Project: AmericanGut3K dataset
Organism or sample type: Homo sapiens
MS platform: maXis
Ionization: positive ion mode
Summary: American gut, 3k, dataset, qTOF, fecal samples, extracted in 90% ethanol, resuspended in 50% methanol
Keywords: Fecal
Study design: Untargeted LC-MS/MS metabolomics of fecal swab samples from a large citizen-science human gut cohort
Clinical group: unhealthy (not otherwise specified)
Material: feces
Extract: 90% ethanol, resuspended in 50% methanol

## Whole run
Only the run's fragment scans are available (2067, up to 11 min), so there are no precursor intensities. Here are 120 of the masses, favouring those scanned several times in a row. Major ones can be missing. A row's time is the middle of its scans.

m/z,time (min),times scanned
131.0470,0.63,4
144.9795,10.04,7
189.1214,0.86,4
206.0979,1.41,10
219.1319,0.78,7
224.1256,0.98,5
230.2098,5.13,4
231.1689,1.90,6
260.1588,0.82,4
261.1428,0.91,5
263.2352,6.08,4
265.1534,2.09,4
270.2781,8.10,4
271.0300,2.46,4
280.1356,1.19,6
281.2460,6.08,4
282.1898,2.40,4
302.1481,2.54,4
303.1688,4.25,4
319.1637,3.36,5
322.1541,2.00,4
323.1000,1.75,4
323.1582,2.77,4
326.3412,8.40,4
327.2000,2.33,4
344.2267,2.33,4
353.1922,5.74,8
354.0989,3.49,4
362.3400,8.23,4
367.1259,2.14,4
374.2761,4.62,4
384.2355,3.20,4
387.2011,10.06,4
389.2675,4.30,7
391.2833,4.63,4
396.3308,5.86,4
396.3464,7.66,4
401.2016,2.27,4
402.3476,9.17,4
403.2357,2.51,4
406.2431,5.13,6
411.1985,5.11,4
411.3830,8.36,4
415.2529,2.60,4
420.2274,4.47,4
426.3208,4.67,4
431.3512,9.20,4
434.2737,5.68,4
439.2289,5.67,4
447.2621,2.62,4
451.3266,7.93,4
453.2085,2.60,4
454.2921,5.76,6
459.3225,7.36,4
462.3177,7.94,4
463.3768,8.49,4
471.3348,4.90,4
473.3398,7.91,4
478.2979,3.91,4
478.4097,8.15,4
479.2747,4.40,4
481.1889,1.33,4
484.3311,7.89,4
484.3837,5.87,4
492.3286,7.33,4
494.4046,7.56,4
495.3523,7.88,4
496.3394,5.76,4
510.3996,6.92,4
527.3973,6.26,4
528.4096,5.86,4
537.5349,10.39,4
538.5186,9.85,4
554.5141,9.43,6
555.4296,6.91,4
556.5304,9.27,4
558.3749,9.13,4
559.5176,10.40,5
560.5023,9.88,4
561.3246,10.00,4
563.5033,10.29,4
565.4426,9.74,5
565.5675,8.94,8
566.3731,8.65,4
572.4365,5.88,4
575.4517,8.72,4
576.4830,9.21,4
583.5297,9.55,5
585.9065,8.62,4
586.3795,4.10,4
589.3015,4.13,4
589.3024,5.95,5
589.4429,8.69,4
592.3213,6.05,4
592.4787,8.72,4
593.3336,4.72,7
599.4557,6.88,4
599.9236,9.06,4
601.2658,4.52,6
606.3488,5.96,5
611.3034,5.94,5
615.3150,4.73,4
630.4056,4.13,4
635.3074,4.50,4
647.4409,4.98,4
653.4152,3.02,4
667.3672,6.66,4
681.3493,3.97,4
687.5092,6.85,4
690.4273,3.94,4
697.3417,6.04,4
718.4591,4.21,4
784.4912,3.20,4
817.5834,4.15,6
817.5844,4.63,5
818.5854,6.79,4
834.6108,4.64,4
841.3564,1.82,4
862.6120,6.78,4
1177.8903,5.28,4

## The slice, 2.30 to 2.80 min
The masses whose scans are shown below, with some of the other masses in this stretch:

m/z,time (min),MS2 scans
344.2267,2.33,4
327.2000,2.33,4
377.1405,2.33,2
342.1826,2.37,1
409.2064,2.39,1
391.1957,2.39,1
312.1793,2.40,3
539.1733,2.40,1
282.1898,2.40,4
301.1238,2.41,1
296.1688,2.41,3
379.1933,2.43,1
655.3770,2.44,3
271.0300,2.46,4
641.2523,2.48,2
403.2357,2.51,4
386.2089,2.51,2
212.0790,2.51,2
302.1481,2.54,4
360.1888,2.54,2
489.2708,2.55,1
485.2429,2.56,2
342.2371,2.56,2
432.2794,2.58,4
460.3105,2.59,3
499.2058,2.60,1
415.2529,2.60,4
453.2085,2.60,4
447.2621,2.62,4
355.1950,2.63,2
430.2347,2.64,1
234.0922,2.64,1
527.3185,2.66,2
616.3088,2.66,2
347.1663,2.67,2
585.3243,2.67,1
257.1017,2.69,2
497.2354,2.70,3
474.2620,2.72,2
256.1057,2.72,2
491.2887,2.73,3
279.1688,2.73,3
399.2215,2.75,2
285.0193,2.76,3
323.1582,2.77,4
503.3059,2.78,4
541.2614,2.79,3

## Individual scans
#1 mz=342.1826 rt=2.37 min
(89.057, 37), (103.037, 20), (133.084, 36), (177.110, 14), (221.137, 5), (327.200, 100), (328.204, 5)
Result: Likely magnesium adduct ion: MgC18H28N3S+. Confidence 0.64.

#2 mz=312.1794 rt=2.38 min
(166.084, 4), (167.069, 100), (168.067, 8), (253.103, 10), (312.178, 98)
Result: Best ion formula, uncertain: C16H26NO5+. A better scan would help confirm this. Confidence 0.73.
Peak assignments: 166.084 C9H12NO2+; 167.069 C9H11O3+; 253.103 C13H17O5+ (loss of C3H9N); 312.178 C16H26NO5+ (precursor)

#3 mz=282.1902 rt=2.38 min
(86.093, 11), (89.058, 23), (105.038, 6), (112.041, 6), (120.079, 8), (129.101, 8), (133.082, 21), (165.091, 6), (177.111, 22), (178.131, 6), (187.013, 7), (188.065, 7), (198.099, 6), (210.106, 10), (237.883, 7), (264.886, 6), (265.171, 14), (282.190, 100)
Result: Best ion formula, uncertain: C12H28NO6+.

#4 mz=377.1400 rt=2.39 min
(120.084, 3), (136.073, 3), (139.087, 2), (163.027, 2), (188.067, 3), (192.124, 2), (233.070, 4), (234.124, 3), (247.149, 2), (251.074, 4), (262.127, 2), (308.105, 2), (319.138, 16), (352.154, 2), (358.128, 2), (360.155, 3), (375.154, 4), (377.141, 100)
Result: Best ion formula, uncertain: C14H26NaO10+. A better scan would help confirm this.

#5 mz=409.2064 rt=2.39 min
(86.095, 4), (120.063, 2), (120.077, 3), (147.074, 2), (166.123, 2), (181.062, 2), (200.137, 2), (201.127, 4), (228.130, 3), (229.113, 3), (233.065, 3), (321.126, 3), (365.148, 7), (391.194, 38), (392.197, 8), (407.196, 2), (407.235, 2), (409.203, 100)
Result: Precursor loses H2O to 391.194. By mass alone: 166.123 C10H16NO+, 147.074 C5H11N2O3+, 120.063 C4H10NO3+, 86.095 C5H12N+. No formula scored well. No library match.

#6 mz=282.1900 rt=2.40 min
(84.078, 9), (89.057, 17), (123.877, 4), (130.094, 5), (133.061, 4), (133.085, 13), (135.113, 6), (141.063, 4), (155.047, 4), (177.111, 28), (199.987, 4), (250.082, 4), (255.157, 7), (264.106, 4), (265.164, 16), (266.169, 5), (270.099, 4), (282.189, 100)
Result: Composition C12H28NO6+; not identified further. A better scan would help confirm this.

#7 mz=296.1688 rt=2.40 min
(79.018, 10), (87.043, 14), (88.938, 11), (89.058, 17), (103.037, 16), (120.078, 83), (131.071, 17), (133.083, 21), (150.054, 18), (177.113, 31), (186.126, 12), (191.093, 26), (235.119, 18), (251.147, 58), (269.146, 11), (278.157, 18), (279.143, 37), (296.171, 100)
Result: Precursor loses NH3 to 279.143, H2O to 278.157, CH3NO to 251.147. Ranked ion formulas (unconfirmed): C12H26NO7+, score 0.66. If C12H26NO7+: assigned product ions: 279.143 C12H23O7+, 278.157 C12H24NO6+, 251.147 C11H23O6+, 150.054 C8H8NO2+, 120.078 C8H10N+, 103.037 C4H7O3+, 89.058 C4H9O2+, 87.043 C4H7O2+, 79.018 C5H3O+. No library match.

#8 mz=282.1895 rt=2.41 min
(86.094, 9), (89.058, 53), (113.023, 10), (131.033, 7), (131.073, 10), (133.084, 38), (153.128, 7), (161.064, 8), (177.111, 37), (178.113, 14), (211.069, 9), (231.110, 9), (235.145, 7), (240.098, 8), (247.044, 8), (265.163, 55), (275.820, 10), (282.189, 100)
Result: Composition C12H28NO6+; not identified further. A better scan would help confirm this. Confidence 0.91.
Peak assignments: 86.094 C5H12N+; 89.058 C4H9O2+; 113.023 C5H5O3+; 131.033 C5H7O4+; 153.128 C10H17O+; 177.111 C8H17O4+; 265.163 C12H25O6+ (loss of NH3); 282.189 C12H28NO6+ (precursor)

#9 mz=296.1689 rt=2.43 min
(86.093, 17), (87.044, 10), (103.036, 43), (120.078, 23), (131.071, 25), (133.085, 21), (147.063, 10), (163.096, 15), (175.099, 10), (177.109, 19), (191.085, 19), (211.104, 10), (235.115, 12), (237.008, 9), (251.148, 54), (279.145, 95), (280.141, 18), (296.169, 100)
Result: C12H26NO7+; most likely C12H22O7 as [M+NH4]+. No structure assigned. Confidence 0.85.
Possible structures for C12H22O7 [M+NH4]+ (probability): 1,4,7,10,13,16-hexaoxacyclooctadecan-2-one, O=C1COCCOCCOCCOCCOCCO1 (0.53); 2-(1,4,7,10,13-pentaoxacyclopentadec-2-yl)acetic acid, O=C(O)CC1COCCOCCOCCOCCO1 (0.06); other (0.41)
Peak assignments: 87.044 C4H7O2+; 131.071 C6H11O3+; 147.063 C6H11O4+; 163.096 C7H15O4+; 177.109 C8H17O4+; 235.115 C10H19O6+ (loss of C2H7NO); 251.148 C11H23O6+ (loss of CH3NO); 279.145 C12H23O7+ (loss of NH3); 296.169 C12H26NO7+ (precursor)

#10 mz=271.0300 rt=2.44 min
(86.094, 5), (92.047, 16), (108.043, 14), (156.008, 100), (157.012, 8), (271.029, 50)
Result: [M+H]+ of C9H10N4O2S2, probably sulfamethizole, Cc1nnc(NS(=O)(=O)c2ccc(N)cc2)s1. Confidence 0.90. Likely class: Benzene and substituted derivatives.
Possible structures for C9H10N4O2S2 [M+H]+ (probability): sulfamethizole, Cc1nnc(NS(=O)(=O)c2ccc(N)cc2)s1 (0.90); other (0.10)
Peak assignments: 92.047 C6H6N+; 108.043 C6H6NO+; 271.029 C9H11N4O2S2+ (precursor)

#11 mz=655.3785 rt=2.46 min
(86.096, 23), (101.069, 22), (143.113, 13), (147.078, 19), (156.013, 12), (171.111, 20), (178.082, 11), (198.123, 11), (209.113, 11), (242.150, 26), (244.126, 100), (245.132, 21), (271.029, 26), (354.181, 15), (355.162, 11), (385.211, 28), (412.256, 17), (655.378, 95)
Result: By mass alone: 101.069 C4H9N2O+, 86.096 C5H12N+. Often a marker: 86.096 (leucine or isoleucine immonium); isomers are possible. No formula scored well. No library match.

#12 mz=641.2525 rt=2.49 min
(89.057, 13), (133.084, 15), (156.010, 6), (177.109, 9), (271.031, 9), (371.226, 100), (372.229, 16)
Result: By mass alone: 89.057 C4H9O2+. Ranked ion formulas (unconfirmed): C27H46O15P+, score 0.10. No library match.

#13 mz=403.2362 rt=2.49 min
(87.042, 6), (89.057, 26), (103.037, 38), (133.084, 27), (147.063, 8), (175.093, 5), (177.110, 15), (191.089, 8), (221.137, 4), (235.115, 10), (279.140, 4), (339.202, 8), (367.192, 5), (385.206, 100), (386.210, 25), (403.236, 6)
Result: Likely magnesium adduct ion: MgC14H36N4O6Na+. Confidence 0.73.

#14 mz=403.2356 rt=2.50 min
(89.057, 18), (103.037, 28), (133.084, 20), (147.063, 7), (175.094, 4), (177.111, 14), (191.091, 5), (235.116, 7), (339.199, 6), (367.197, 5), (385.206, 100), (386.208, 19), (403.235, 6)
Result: Likely magnesium adduct ion: MgC14H36N4O6Na+. Confidence 0.73.

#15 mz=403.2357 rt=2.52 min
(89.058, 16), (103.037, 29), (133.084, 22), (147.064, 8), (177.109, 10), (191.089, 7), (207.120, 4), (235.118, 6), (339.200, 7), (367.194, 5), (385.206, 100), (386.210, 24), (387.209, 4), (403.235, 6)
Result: Likely magnesium adduct ion: MgC14H36N4O6Na+. Confidence 0.73.

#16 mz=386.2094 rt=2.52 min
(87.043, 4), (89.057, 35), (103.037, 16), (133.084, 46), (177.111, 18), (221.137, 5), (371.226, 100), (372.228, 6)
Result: Likely magnesium adduct ion: MgC13H34N2O9+. A better scan would help confirm this. Confidence 0.65.

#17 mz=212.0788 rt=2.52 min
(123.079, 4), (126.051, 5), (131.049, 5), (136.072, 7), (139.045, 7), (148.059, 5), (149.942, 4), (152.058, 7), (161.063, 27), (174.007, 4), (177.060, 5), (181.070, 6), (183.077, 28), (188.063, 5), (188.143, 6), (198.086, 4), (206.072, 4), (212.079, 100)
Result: Precursor loses C2H4O2 to 152.058. No formula scored well. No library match.

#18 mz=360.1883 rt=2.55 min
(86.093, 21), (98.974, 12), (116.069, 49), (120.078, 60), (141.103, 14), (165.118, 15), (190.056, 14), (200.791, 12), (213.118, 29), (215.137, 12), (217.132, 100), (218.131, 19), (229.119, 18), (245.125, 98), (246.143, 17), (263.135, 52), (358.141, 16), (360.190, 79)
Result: By mass alone: 116.069 C5H10NO2+. No formula scored well. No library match.

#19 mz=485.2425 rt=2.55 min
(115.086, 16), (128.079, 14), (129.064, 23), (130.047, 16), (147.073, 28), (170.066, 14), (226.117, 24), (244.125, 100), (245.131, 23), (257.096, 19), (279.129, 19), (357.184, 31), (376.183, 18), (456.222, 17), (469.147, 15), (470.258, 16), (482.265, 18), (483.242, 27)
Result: By mass alone: 115.086 C5H11N2O+. No formula scored well. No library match.

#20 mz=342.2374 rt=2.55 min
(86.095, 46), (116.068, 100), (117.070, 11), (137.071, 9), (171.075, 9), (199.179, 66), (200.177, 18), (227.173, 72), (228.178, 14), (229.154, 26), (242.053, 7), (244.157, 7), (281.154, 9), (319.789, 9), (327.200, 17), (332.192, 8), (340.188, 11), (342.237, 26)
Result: Best ion formula, uncertain: C17H32N3O4+. Confidence 0.56.
Possible structures for C17H31N3O4 [M+H]+ (probability): Leu-Ile-Pro, CCC(C)C(NC(=O)C(N)CC(C)C)C(=O)N1CCCC1C(=O)O (0.15); Ile-Ile-Pro, CCC(C)C(N)C(=O)NC(C(=O)N1CCCC1C(=O)O)C(C)CC (0.13); Leu-Leu-Pro, CC(C)CC(N)C(=O)NC(CC(C)C)C(=O)N1CCCC1C(=O)O (0.13); Ile-Leu-Pro, CCC(C)C(N)C(=O)NC(CC(C)C)C(=O)N1CCCC1C(=O)O (0.11); other (0.48)
Peak assignments: 86.095 C5H12N+; 116.068 C5H10NO2+; 137.071 C7H9N2O+; 171.075 C7H11N2O3+; 199.179 C11H23N2O+; 227.173 C12H23N2O2+; 229.154 C11H21N2O3+; 342.237 C17H32N3O4+ (precursor)

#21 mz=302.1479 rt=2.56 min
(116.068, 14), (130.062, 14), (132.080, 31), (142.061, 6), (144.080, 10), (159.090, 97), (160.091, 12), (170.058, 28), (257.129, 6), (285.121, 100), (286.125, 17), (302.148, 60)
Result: [M+H]+ of C16H19N3O3. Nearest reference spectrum trp-pro, NC(Cc1c[nH]c2ccccc12)C(=O)N1CCCC1C(=O)O; the fit is partial, so an isomer is as likely.
Peak assignments: 132.080 C9H10N+; 144.080 C10H10N+; 159.090 C10H11N2+; 170.058 C11H8NO+; 257.129 C15H17N2O2+ (loss of CH3NO); 285.121 C16H17N2O3+ (loss of NH3); 302.148 C16H20N3O3+ (precursor)

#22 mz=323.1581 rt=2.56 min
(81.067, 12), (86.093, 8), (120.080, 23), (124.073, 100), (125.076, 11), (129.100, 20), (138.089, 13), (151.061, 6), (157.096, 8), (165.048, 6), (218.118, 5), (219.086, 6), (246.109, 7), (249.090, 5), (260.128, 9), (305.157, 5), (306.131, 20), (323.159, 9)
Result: Best ion formula, uncertain: C16H23N2O5+. A better scan would help confirm this. Confidence 0.78.
Peak assignments: 81.067 C6H9+; 120.080 C8H10N+; 124.073 C7H10NO+; 129.100 C6H13N2O+; 138.089 C8H12NO+; 157.096 C7H13N2O2+; 165.048 C4H9N2O5+; 218.118 C13H16NO2+; 246.109 C14H16NO3+ (loss of C2H7NO2); 260.128 C15H18NO3+ (loss of CH5NO2); 306.131 C16H20NO5+ (loss of NH3); 323.159 C16H23N2O5+ (precursor)

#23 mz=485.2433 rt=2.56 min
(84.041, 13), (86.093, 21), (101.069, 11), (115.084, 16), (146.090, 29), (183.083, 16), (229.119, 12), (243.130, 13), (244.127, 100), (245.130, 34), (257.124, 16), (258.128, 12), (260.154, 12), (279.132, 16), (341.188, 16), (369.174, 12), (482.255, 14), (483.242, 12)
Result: By mass alone: 146.090 C5H12N3O2+, 101.069 C4H9N2O+. No formula scored well. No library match.

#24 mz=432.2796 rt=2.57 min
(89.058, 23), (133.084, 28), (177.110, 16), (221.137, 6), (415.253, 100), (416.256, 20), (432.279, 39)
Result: [M+NH4]+ of C18H38O10, probably Nonaethylene glycol, OCCOCCOCCOCCOCCOCCOCCOCCOCCO. Confidence 0.87. Likely class: Organooxygen compounds.
Possible structures for C18H38O10 [M+NH4]+ (probability): Nonaethylene glycol, OCCOCCOCCOCCOCCOCCOCCOCCOCCO (0.87); other (0.13)
Peak assignments: 89.058 C4H9O2+; 177.110 C8H17O4+; 221.137 C10H21O5+; 415.253 C18H39O10+ (loss of NH3); 432.279 C18H42NO10+ (precursor)

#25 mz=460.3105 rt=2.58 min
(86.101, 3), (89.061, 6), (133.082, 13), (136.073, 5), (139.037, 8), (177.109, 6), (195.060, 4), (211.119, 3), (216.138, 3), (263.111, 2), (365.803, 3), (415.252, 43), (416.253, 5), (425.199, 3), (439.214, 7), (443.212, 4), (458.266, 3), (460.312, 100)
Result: C20H46NO10+; most likely C20H42O10 as [M+NH4]+. No structure assigned. A better scan would help confirm this. Confidence 0.82.
Possible structures for C20H42O10 [M+NH4]+ (probability): PEG-10EO, CCOCCOCCOCCOCCOCCOCCOCCOCCOCCO (0.44); other (0.56)
Peak assignments: 89.061 C4H9O2+; 139.037 C7H7O3+; 177.109 C8H17O4+; 216.138 C14H18NO+; 415.252 C18H39O10+ (loss of C2H7N); 460.312 C20H46NO10+ (precursor)

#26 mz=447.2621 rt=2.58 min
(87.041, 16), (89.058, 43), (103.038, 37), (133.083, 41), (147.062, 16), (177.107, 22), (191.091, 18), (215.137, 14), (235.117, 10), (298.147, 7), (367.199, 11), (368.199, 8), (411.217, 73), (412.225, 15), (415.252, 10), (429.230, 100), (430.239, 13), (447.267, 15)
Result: Precursor loses H2O + NH3 to 412.225. By mass alone: 103.038 C4H7O3+, 89.058 C4H9O2+. Often a marker: 89.058 (polyethylene glycol unit); isomers are possible. No formula scored well. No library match.

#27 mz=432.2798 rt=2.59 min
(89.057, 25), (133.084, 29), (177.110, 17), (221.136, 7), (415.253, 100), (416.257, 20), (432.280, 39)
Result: [M+NH4]+ of C18H38O10, probably Nonaethylene glycol, OCCOCCOCCOCCOCCOCCOCCOCCOCCO. Confidence 0.87.
Possible structures for C18H38O10 [M+NH4]+ (probability): Nonaethylene glycol, OCCOCCOCCOCCOCCOCCOCCOCCOCCO (0.87); other (0.13)
Peak assignments: 89.057 C4H9O2+; 177.110 C8H17O4+; 221.136 C10H21O5+; 415.253 C18H39O10+ (loss of NH3); 432.280 C18H42NO10+ (precursor)

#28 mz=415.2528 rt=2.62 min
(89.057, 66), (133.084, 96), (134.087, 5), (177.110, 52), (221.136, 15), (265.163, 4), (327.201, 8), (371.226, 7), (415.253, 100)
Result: Elutes with scan 24, and together they fit one molecule, C18H38O10, as [M+NH4]+ there and [M+H]+ here. Neutral formula C18H38O10 ([M+H]+); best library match Nonaethylene glycol, SMILES OCCOCCOCCOCCOCCOCCOCCOCCOCCO.
Peak assignments: 89.057 C4H9O2+; 177.110 C8H17O4+; 221.136 C10H21O5+; 265.163 C12H25O6+; 327.201 C14H31O8+ (loss of C4H8O2); 371.226 C16H35O9+ (loss of C2H4O); 415.253 C18H39O10+ (precursor)

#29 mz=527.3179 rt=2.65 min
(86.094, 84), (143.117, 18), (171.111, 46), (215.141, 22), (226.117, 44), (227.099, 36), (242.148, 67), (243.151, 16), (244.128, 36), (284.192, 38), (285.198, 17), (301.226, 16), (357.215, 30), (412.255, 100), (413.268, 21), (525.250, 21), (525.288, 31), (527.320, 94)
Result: C24H43N6O7+; most likely C24H42N6O7 as [M+H]+. No structure assigned. Confidence 0.93.
Peak assignments: 86.094 C5H12N+; 143.117 C7H15N2O+; 171.111 C8H15N2O2+; 215.141 C15H19O+; 226.117 C10H16N3O3+; 242.148 C11H20N3O3+; 244.128 C10H18N3O4+; 301.226 C19H29N2O+; 357.215 C21H29N2O3+; 527.320 C24H43N6O7+ (precursor)

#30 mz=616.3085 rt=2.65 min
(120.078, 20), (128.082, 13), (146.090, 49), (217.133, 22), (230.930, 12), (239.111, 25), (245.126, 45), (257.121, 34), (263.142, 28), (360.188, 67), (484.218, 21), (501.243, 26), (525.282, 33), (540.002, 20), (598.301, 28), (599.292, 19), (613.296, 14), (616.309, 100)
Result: Best ion formula, uncertain: C29H42N7O8+. Confidence 0.64.
Possible structures for C29H41N7O8 [M+H]+ (probability): NC(=O)CCC(N)C(=O)NC(CCC(N)=O)C(=O)N1CCCC1C(=O)NC(Cc1ccccc1)C(=O)N1CCCC1C(=O)O (0.39); NC(=O)CCC(N)C(=O)NC(CCC(N)=O)C(=O)N1CCCC1C(=O)N1CCCC1C(=O)NC(Cc1ccccc1)C(=O)O (0.09); other (0.52)
Peak assignments: 120.078 C8H10N+; 128.082 C5H10N3O+; 146.090 C5H12N3O2+; 217.133 C13H17N2O+; 245.126 C14H17N2O2+; 484.218 C24H30N5O6+; 616.309 C29H42N7O8+ (precursor)

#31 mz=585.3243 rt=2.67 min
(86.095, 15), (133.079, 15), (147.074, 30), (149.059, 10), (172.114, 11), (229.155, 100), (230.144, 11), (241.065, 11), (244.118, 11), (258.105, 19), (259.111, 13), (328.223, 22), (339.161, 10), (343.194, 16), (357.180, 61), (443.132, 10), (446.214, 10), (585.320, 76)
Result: C26H45N6O9+; most likely C26H44N6O9 as [M+H]+. No structure assigned. A better scan would help confirm this. Confidence 0.86.
Peak assignments: 86.095 C5H12N+; 149.059 C9H9O2+; 357.180 C13H29N2O9+; 585.320 C26H45N6O9+ (precursor)

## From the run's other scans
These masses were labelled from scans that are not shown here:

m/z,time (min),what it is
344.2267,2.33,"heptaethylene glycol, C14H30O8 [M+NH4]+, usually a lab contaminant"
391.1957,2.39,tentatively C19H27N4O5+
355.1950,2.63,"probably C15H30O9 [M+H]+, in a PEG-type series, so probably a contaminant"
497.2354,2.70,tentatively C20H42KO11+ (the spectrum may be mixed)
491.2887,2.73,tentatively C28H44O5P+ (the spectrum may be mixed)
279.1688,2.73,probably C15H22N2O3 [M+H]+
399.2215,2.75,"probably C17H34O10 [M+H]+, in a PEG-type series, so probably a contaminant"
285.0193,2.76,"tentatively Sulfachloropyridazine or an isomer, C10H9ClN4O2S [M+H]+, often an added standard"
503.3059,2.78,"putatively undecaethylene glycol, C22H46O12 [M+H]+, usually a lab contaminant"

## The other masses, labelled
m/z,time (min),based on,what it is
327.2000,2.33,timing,"probably [M+H]+ of the molecule that gives 344.2267 (heptaethylene glycol), usually a lab contaminant"
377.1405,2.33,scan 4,tentatively C14H26NaO10+
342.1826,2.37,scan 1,"probably a magnesium adduct ion, in a PEG-type series, so probably a contaminant"
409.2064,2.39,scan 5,not assigned
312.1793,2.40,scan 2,tentatively C16H26NO5+
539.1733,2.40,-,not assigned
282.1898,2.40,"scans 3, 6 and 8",tentatively C12H28NO6+
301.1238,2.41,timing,probably [M+Na]+ of the molecule that gives 296.1688 (C12H22O7)
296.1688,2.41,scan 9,probably C12H22O7 [M+NH4]+
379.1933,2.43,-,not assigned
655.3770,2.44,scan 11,not assigned
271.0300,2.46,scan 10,"likely sulfamethizole, C9H10N4O2S2 [M+H]+, often an added standard"
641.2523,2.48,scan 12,not assigned
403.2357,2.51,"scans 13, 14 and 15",probably a magnesium adduct ion
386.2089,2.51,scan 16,"probably a magnesium adduct ion, in a PEG-type series, so probably a contaminant"
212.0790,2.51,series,"likely an ethoxylated polymer, in a series with steps of C2H4O"
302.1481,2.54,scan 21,"tentatively trp-pro or an isomer, C16H19N3O3 [M+H]+"
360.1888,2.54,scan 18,not assigned
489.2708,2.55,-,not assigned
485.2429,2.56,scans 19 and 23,not assigned
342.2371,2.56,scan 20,tentatively C17H32N3O4+
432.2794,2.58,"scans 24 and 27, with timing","probably [M+NH4]+ of the molecule that gives 415.2529 (putatively Nonaethylene glycol), usually a lab contaminant"
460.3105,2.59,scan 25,probably C20H42O10 [M+NH4]+
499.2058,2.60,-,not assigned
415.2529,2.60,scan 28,"putatively Nonaethylene glycol, C18H38O10 [M+H]+, usually a lab contaminant"
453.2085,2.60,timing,"probably [M+K]+ of the molecule that gives 415.2529 (putatively Nonaethylene glycol), usually a lab contaminant"
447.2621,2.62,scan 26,not assigned
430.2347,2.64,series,"likely an ethoxylated polymer, in a series with steps of C2H4O"
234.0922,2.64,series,"likely an ethoxylated polymer, in a series with steps of C2H4O"
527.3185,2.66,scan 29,probably C24H42N6O7 [M+H]+
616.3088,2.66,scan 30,tentatively C29H42N7O8+
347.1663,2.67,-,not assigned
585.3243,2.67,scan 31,probably C26H44N6O9 [M+H]+
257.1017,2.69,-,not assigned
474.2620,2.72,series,"likely an ethoxylated polymer, in a series with steps of C2H4O"
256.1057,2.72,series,"likely an ethoxylated polymer, in a series with steps of C2H4O"
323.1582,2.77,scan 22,tentatively C16H23N2O5+
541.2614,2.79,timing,"probably [M+K]+ of the molecule that gives 503.3059 (putatively undecaethylene glycol), usually a lab contaminant"

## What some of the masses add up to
- At 2.33 min, 2 masses probably come from one molecule, heptaethylene glycol (C14H30O8), usually a lab contaminant: 344.2267 [M+NH4]+ and 327.2000 [M+H]+.
- At 2.41 min, 2 masses probably come from one molecule, C12H22O7: 296.1688 [M+NH4]+ and 301.1238 [M+Na]+.
- At 2.60 min, 3 masses probably come from one molecule, putatively Nonaethylene glycol (C18H38O10), usually a lab contaminant: 415.2529 [M+H]+, 432.2794 [M+NH4]+ and 453.2085 [M+K]+.
- At 2.78 min, 2 masses probably come from one molecule, putatively undecaethylene glycol (C22H46O12), usually a lab contaminant: 503.3059 [M+H]+ and 541.2614 [M+K]+.